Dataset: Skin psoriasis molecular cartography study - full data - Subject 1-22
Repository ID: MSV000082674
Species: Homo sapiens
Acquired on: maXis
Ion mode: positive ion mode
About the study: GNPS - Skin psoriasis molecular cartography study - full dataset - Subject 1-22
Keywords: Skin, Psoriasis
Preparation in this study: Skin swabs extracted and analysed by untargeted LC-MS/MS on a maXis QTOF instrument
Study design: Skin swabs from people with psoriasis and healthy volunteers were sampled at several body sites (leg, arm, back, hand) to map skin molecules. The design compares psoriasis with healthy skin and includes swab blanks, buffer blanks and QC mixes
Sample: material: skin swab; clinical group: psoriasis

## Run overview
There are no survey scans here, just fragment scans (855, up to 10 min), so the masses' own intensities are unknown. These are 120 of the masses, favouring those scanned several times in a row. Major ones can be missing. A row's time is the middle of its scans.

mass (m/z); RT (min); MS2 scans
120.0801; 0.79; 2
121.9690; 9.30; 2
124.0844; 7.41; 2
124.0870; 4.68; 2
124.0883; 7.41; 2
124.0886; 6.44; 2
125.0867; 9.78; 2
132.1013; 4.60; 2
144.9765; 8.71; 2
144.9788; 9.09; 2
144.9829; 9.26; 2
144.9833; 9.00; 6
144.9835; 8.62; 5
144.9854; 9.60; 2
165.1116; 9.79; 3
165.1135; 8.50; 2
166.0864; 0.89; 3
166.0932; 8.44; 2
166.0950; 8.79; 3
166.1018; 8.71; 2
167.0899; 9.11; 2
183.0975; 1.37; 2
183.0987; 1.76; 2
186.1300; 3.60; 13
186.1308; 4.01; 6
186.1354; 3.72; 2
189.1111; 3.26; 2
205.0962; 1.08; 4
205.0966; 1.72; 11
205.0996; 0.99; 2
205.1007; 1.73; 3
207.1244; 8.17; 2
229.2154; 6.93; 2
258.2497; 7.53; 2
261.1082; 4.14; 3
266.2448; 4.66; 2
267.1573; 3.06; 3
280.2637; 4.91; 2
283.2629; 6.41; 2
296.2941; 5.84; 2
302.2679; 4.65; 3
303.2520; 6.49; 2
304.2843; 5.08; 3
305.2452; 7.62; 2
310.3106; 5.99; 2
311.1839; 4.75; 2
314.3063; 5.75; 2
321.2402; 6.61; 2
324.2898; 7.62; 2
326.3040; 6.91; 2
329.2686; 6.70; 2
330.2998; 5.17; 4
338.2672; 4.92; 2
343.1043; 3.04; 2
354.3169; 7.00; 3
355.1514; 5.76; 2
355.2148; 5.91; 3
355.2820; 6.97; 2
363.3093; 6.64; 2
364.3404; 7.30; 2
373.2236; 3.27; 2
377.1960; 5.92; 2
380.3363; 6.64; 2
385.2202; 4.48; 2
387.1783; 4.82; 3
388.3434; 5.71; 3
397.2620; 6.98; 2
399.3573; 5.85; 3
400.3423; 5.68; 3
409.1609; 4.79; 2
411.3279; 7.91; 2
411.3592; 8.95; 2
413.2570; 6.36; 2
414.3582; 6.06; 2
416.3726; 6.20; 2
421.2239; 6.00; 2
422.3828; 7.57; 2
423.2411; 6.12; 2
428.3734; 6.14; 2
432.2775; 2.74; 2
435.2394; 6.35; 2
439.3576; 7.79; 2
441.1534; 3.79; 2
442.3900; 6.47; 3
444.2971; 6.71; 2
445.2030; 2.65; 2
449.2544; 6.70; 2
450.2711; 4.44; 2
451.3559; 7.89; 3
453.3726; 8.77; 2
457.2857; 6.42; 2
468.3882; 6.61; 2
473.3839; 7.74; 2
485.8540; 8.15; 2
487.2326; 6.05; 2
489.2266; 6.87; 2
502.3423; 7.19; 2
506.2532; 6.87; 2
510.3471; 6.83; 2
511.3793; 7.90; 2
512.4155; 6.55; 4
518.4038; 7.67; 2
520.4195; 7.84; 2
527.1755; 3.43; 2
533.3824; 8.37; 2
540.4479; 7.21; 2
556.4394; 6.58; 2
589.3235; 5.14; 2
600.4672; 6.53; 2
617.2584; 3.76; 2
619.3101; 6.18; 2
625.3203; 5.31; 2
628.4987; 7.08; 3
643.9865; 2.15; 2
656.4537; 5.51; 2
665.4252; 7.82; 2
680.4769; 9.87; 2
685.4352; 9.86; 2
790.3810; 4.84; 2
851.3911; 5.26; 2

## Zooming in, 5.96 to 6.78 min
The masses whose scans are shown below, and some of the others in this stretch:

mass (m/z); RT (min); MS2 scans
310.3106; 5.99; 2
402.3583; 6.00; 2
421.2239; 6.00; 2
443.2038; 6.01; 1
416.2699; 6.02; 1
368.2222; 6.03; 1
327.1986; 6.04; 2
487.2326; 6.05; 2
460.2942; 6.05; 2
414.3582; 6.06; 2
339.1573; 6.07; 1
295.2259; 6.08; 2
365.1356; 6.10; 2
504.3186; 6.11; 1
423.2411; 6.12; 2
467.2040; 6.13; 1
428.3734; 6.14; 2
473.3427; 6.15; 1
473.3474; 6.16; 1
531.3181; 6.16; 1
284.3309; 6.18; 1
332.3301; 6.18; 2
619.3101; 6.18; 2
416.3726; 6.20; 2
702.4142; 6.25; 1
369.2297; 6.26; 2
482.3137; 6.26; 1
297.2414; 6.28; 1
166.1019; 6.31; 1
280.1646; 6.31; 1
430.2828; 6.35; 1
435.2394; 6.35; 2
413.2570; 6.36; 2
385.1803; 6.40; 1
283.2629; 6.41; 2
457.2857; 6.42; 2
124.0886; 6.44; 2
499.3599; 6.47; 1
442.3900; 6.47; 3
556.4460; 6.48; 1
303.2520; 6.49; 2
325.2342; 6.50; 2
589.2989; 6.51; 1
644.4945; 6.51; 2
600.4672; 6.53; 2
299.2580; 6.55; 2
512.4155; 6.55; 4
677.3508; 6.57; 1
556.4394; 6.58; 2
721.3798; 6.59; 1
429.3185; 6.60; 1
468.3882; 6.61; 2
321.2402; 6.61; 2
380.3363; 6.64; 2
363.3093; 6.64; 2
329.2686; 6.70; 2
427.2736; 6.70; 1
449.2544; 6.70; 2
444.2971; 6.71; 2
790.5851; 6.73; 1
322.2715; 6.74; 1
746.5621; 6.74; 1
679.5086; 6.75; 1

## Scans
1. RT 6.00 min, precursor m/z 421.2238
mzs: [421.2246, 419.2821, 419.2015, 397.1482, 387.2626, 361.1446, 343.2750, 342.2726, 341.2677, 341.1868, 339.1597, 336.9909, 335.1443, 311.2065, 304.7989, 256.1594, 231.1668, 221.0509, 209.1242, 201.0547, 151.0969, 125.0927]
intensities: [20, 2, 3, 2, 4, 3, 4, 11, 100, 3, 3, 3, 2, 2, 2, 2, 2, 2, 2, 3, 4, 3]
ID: [M+Na]+ of C18H38O7S; probably 2-[2-(2-dodecoxyethoxy)ethoxy]ethyl hydrogen sulfate, CCCCCCCCCCCCOCCOCCOCCOS(=O)(=O)O or a near isomer. Estimated probability 0.70.
Fragment ions:
  341.2677 C18H38NaO4+ loss of SO3
  421.2246 C18H38NaO7S+ (precursor)

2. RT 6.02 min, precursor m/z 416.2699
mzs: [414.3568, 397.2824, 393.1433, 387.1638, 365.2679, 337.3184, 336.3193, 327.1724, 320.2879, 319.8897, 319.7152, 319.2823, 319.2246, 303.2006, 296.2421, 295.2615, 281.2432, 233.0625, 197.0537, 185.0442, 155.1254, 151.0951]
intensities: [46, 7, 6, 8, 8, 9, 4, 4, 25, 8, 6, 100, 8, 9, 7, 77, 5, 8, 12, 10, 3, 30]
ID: Elutes with scan 1, and the two masses fit one molecule, C18H38O7S, as [M+Na]+ there and [M+NH4]+ here. That would make the ion C18H42NO7S+.

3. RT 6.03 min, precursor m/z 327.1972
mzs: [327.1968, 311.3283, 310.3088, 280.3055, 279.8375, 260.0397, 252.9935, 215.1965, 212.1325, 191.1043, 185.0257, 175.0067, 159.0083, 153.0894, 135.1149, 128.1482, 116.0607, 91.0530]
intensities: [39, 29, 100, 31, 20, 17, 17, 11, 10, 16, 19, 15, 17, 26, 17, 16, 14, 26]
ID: Best ion formula, uncertain: C18H31O3S+. A better scan would help confirm this. Much of the strong signal is not assigned to this ion.

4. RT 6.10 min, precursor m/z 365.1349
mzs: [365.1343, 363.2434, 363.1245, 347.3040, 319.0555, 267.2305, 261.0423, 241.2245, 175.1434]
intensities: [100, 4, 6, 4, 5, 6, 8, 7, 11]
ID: Best ion formula, uncertain: C20H22NaO5+. A better scan would help confirm this.

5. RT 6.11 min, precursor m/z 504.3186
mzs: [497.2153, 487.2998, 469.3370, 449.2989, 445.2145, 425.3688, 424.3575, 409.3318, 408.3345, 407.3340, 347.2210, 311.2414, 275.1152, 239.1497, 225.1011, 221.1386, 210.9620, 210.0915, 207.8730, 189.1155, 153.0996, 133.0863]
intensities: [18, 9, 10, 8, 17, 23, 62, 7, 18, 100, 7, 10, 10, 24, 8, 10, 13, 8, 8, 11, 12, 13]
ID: Best ion formula, uncertain: C22H50NO9S+. A better scan would help confirm this.

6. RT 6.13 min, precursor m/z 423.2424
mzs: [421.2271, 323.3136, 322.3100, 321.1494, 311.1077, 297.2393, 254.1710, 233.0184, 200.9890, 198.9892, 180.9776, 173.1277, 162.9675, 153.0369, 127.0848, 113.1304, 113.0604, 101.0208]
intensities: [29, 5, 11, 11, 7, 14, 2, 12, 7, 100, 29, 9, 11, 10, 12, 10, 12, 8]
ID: [M+H]+ of C20H38O7S; a weak lead is Docusate, CCCCC(CC)COC(=O)CC(C(=O)OCC(CC)CCCC)S(=O)(=O)O or something close to it.

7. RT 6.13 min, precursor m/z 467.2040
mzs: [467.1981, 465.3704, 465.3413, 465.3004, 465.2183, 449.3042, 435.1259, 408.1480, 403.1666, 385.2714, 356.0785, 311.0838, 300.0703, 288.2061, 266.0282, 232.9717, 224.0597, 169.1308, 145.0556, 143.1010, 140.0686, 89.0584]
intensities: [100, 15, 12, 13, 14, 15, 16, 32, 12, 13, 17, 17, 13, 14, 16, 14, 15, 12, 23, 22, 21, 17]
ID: Elutes with scan 6, and together they fit one molecule, C20H38O7S, as [M+H]+ there and [M+2Na-H]+ here. Without that clue: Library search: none. No confident formula. Mass differences fit C12H20O10 to 143.1010. Low-mass fragments fit 89.0584 C4H9O2+. Possible markers: 89.0584 (polyethylene glycol unit).

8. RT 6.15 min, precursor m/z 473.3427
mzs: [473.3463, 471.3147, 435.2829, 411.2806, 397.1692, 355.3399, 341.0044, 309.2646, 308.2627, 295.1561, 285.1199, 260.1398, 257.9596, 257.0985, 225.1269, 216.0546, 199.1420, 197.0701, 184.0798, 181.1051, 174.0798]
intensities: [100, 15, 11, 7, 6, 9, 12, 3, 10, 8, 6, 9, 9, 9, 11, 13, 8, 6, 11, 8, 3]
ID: Best ion formula, uncertain: C24H50NaO7+. Another ion of the same compound would help confirm this.

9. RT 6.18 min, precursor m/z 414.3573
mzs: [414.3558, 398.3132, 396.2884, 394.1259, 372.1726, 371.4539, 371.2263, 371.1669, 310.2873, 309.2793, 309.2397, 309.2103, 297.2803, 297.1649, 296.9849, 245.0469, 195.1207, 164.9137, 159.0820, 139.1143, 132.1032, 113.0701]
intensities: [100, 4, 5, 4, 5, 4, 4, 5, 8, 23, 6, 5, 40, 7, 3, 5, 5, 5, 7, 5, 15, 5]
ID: The ion is C24H48NO4+.

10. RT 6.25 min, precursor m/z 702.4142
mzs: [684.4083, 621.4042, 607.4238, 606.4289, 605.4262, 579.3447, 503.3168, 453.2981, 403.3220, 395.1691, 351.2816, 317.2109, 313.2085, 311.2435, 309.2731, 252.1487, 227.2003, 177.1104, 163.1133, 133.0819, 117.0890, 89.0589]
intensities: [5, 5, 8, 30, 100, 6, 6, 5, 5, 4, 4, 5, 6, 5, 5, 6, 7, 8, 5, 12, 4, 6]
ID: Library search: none. No confident formula. Low-mass fragments fit 89.0589 C4H9O2+.

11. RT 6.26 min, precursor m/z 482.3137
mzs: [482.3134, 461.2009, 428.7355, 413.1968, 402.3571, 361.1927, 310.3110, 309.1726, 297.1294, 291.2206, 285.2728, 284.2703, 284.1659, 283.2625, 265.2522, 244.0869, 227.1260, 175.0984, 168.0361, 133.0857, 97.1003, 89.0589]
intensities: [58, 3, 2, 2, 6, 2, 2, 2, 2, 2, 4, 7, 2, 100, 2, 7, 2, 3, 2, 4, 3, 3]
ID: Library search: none. Tentative formulas, best first: C23H48NO7S+, score 0.17.

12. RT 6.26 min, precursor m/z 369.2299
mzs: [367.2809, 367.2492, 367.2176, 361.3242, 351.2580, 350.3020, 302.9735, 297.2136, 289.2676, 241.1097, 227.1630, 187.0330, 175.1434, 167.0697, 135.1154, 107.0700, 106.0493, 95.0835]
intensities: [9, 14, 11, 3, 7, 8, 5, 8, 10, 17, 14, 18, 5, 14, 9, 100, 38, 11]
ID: Likely formula C17H36O6S ([M+H]+, ion C17H37O6S+). Estimated probability 0.80. Likely class: Organic sulfuric acids and derivatives. A better scan would help confirm this.
Fragment ions:
  107.0700 C4H11O3+
  167.0697 C9H11O3+
  241.1097 C9H21O5S+
Possible structures for C17H36O6S [M+H]+ (probability):
  0.33 2-(2-tridecoxyethoxy)ethyl hydrogen sulfate, CCCCCCCCCCCCCOCCOCCOS(=O)(=O)O
  0.09 2-(2-tridecan-2-yloxyethoxy)ethyl hydrogen sulfate, CCCCCCCCCCCC(C)OCCOCCOS(=O)(=O)O
  0.58 not listed

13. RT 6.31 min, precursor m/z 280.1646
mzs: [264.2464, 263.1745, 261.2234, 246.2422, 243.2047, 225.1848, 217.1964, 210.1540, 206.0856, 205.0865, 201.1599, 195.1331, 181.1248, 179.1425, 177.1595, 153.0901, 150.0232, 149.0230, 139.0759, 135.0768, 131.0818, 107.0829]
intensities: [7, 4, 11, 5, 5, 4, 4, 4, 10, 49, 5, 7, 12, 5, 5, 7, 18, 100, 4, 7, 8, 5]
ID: Likely formula C16H22O4 ([M+H]+, ion C16H23O4+). What was isolated is the M+1 isotope of that ion. Estimated probability 0.83.

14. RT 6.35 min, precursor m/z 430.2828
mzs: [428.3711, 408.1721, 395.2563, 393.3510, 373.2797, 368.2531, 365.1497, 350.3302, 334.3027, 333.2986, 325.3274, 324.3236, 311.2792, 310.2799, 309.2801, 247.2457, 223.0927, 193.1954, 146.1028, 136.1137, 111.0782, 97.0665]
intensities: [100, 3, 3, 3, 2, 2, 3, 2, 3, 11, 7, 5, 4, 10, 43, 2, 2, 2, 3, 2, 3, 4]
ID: Best ion formula, uncertain: C19H44NO7S+. Another ion of the same compound would help confirm this. Much of the strong signal is not assigned to this ion.

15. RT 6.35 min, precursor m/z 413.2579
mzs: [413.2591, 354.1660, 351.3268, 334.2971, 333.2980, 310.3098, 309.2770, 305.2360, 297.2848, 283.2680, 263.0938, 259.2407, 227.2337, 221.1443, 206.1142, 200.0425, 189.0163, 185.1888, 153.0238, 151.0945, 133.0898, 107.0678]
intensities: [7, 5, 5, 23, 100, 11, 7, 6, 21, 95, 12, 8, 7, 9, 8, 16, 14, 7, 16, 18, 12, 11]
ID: The ion is C19H41O7S+. A better scan would help confirm this.

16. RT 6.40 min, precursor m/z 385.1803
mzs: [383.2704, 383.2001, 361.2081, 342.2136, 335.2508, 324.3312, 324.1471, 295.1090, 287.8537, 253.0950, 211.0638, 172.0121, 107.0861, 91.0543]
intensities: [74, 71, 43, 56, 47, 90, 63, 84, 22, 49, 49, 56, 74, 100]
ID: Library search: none. No confident formula. Low-mass fragments fit 107.0861 C8H11+, 91.0543 C7H7+. Possible markers: 91.0543 (benzyl or tropylium).

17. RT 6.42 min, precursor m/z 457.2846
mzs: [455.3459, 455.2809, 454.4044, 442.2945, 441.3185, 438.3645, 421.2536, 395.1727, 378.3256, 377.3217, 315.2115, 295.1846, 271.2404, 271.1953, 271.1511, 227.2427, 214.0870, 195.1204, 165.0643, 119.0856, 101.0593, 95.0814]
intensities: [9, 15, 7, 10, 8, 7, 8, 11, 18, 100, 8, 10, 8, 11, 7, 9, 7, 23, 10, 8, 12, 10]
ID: Best ion formula, uncertain: C21H45O8S+. A better scan would help confirm this. Much of the strong signal is not assigned to this ion.

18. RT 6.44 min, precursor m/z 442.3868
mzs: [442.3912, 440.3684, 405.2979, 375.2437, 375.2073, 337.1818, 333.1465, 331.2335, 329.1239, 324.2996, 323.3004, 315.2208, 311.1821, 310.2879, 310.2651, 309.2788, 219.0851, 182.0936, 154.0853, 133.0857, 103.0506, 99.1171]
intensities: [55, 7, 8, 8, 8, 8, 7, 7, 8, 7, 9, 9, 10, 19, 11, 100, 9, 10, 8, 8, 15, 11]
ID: Best ion formula, uncertain: C26H52NO4+. Estimated probability 0.69.
Fragment ions:
  99.1171 C7H15+
  154.0853 C8H12NO2+
  182.0936 C10H14O3+•
  309.2788 C20H37O2+
  310.2651 C23H34+•
  442.3912 C26H52NO4+ (precursor)

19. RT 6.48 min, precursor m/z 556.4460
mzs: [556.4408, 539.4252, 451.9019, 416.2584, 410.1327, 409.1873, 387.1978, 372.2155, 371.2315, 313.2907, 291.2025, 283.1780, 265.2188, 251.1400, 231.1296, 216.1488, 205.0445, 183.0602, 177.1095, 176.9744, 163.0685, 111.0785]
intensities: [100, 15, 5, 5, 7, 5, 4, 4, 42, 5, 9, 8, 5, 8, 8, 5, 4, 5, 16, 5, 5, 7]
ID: Best ion formula, uncertain: C28H62NO9+. A better scan would help confirm this.

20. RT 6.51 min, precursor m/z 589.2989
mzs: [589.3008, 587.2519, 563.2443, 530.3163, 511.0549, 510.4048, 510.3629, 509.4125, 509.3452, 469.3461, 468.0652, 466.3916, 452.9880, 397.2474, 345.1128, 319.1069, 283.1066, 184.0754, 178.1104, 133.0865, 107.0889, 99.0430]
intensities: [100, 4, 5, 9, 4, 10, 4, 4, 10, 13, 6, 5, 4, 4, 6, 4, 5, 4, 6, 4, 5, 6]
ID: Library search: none. No confident formula. Mass differences fit SO3 to 509.3452. Low-mass fragments fit 133.0865 C6H13O3+. Possible markers: 133.0865 (polyethylene glycol unit).

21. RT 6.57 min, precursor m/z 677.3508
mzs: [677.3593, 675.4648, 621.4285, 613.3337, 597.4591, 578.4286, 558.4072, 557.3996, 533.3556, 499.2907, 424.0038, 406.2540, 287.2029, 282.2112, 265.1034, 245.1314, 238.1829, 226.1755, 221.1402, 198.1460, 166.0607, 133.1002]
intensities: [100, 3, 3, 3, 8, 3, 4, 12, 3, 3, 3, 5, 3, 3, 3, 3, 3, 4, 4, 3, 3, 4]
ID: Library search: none. No confident formula. Mass differences fit CH2O2 + H2O to 613.3337.

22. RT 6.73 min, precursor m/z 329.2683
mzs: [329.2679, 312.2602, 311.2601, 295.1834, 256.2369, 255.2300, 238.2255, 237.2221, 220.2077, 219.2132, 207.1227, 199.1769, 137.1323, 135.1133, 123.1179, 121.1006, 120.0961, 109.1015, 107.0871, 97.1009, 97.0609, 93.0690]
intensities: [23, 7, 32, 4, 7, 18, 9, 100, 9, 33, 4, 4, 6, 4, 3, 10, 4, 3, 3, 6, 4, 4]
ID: Probably MG 16:1, C19H36O4, as [M+H]+. Estimated probability 0.75.
Fragment ions:
  93.0690 C7H9+
  97.1009 C7H13+
  121.1006 C9H13+
  137.1323 C10H17+
  237.2221 C16H29O+ loss of C3H8O3
  255.2300 C16H31O2+ loss of C3H6O2
  311.2601 C19H35O3+ loss of H2O
  329.2679 C19H37O4+ (precursor)

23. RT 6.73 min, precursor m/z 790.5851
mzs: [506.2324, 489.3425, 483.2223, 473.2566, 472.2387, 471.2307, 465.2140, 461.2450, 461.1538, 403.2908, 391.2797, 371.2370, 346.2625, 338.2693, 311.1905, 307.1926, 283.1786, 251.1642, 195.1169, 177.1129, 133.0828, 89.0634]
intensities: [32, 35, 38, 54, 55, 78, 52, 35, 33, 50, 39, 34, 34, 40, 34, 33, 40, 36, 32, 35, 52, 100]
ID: Best ion formula, uncertain: C39H84NO14+. This spectrum alone may not be enough to confirm it.

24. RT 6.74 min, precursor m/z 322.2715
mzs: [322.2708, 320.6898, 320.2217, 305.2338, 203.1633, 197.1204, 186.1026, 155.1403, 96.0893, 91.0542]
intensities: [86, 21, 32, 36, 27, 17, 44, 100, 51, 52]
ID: Best ion formula, uncertain: C20H36NO2+. A better scan would help confirm this.

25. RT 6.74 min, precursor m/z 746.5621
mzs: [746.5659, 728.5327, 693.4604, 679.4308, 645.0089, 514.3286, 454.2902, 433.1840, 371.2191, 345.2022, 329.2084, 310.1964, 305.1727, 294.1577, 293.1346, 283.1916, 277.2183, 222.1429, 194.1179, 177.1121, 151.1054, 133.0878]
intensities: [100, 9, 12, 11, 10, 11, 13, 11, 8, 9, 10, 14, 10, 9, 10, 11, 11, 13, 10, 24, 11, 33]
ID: Best ion formula, uncertain: C37H80NO13+.

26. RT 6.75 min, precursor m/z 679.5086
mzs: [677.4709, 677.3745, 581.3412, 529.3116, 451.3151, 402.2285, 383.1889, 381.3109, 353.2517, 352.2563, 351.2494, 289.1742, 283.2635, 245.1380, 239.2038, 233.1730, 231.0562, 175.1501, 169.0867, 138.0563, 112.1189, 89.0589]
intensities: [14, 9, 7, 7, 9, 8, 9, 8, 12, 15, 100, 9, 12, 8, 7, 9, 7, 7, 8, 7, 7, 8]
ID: Appears at about the same time as scan 22, and together they fit one molecule, C19H36O4, as [M+H]+ there and [2M+Na]+ here. Probably MG 16:1, C19H36O4, as [2M+Na]+. Another ion of the same compound would help confirm this. Estimated probability 0.71.
Fragment ions:
  169.0867 C9H13O3+
  233.1730 C12H25O4+
  245.1380 C12H21O5+
  283.2635 C18H35O2+
  351.2494 C19H36NaO4+

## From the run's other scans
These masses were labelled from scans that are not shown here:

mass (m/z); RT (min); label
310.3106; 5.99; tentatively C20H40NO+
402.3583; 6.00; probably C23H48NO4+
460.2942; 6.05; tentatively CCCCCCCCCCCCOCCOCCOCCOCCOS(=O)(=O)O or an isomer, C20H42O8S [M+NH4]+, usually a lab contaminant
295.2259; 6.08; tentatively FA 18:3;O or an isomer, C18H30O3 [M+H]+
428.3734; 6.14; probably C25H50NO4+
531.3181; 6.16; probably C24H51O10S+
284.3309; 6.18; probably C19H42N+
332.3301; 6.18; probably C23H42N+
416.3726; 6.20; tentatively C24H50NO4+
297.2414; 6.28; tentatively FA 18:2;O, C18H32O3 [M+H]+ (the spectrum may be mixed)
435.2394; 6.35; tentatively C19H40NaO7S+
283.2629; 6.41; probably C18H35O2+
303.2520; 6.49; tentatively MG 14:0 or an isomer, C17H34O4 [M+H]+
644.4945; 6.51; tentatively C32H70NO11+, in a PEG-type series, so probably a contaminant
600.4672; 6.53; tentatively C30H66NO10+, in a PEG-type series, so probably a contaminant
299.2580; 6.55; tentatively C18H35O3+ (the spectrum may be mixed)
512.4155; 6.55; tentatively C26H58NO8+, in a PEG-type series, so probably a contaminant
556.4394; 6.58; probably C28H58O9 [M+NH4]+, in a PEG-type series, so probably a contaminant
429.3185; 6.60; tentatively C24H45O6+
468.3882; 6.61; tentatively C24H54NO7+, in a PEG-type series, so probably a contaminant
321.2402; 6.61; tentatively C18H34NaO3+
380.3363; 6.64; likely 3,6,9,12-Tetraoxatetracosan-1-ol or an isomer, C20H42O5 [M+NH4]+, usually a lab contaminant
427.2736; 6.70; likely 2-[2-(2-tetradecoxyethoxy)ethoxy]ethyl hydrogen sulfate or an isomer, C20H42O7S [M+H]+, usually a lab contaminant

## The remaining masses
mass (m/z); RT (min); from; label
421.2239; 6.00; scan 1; likely 2-[2-(2-dodecoxyethoxy)ethoxy]ethyl hydrogen sulfate or an isomer, C18H38O7S [M+Na]+, usually a lab contaminant
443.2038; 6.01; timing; probably [M+2Na-H]+ of the molecule that gives 421.2239 (C18H38O7S), usually a lab contaminant
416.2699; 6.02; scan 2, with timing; probably [M+NH4]+ of the molecule that gives 421.2239 (C18H38O7S), usually a lab contaminant
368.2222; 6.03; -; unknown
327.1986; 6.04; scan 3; tentatively C18H31O3S+ (the spectrum may be mixed)
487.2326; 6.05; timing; probably [M+2Na-H]+ of the molecule that gives 460.2942 (tentatively CCCCCCCCCCCCOCCOCCOCCOCCOS(=O)(=O)O or an isomer), usually a lab contaminant
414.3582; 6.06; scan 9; probably C24H48NO4+
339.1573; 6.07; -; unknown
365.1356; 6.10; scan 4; tentatively C20H22NaO5+
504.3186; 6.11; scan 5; tentatively C22H50NO9S+
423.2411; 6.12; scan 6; tentatively Docusate or an isomer, C20H38O7S [M+H]+, usually a lab contaminant
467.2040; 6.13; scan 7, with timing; probably [M+2Na-H]+ of the molecule that gives 423.2411 (tentatively Docusate or an isomer), usually a lab contaminant
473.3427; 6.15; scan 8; tentatively C24H50NaO7+
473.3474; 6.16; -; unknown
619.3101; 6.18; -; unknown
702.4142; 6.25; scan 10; unknown
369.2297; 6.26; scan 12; probably C17H36O6S [M+H]+
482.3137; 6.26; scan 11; unknown
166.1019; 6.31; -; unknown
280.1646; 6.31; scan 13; perhaps an isotope peak of C16H23O4+
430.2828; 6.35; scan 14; tentatively C19H44NO7S+ (the spectrum may be mixed)
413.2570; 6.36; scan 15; probably C19H41O7S+
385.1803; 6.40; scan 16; unknown
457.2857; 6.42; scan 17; tentatively C21H45O8S+ (the spectrum may be mixed)
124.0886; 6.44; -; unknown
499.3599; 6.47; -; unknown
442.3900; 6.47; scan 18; tentatively C26H52NO4+
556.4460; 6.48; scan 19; tentatively C28H62NO9+
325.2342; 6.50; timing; probably [M+Na]+ of the molecule that gives 303.2520 (tentatively MG 14:0 or an isomer)
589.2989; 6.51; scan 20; unknown
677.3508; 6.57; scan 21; unknown
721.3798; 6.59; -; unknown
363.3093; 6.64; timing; probably [M+H]+ of the molecule that gives 380.3363 (likely 3,6,9,12-Tetraoxatetracosan-1-ol or an isomer), usually a lab contaminant
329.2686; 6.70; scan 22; likely MG 16:1, C19H36O4 [M+H]+
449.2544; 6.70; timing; probably [M+Na]+ of the molecule that gives 427.2736 (C20H42O7S), usually a lab contaminant
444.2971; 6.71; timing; probably [M+NH4]+ of the molecule that gives 427.2736 (C20H42O7S), usually a lab contaminant
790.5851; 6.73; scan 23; tentatively C39H84NO14+
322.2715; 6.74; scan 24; tentatively C20H36NO2+
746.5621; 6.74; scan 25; tentatively C37H80NO13+
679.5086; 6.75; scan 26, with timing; probably [2M+Na]+ of the molecule that gives 329.2686 (likely MG 16:1)

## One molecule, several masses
- At 6.00 min, 3 masses probably come from one molecule, likely 2-[2-(2-dodecoxyethoxy)ethoxy]ethyl hydrogen sulfate or an isomer (C18H38O7S), usually a lab contaminant: 421.2239 [M+Na]+, 416.2699 [M+NH4]+ and 443.2038 [M+2Na-H]+.
- At 6.05 min, 2 masses probably come from one molecule, tentatively CCCCCCCCCCCCOCCOCCOCCOCCOS(=O)(=O)O or an isomer (C20H42O8S), usually a lab contaminant: 460.2942 [M+NH4]+ and 487.2326 [M+2Na-H]+.
- At 6.12 min, 2 masses probably come from one molecule, tentatively Docusate or an isomer (C20H38O7S), usually a lab contaminant: 423.2411 [M+H]+ and 467.2040 [M+2Na-H]+.
- At 6.49 min, 2 masses probably come from one molecule, tentatively MG 14:0 or an isomer (C17H34O4): 303.2520 [M+H]+ and 325.2342 [M+Na]+.
- At 6.64 min, 2 masses probably come from one molecule, likely 3,6,9,12-Tetraoxatetracosan-1-ol or an isomer (C20H42O5), usually a lab contaminant: 380.3363 [M+NH4]+ and 363.3093 [M+H]+.
- At 6.70 min, 2 masses probably come from one molecule, likely MG 16:1 (C19H36O4): 329.2686 [M+H]+ and 679.5086 [2M+Na]+.
- At 6.70 min, 3 masses probably come from one molecule, likely 2-[2-(2-tetradecoxyethoxy)ethoxy]ethyl hydrogen sulfate or an isomer (C20H42O7S), usually a lab contaminant: 427.2736 [M+H]+, 449.2544 [M+Na]+ and 444.2971 [M+NH4]+.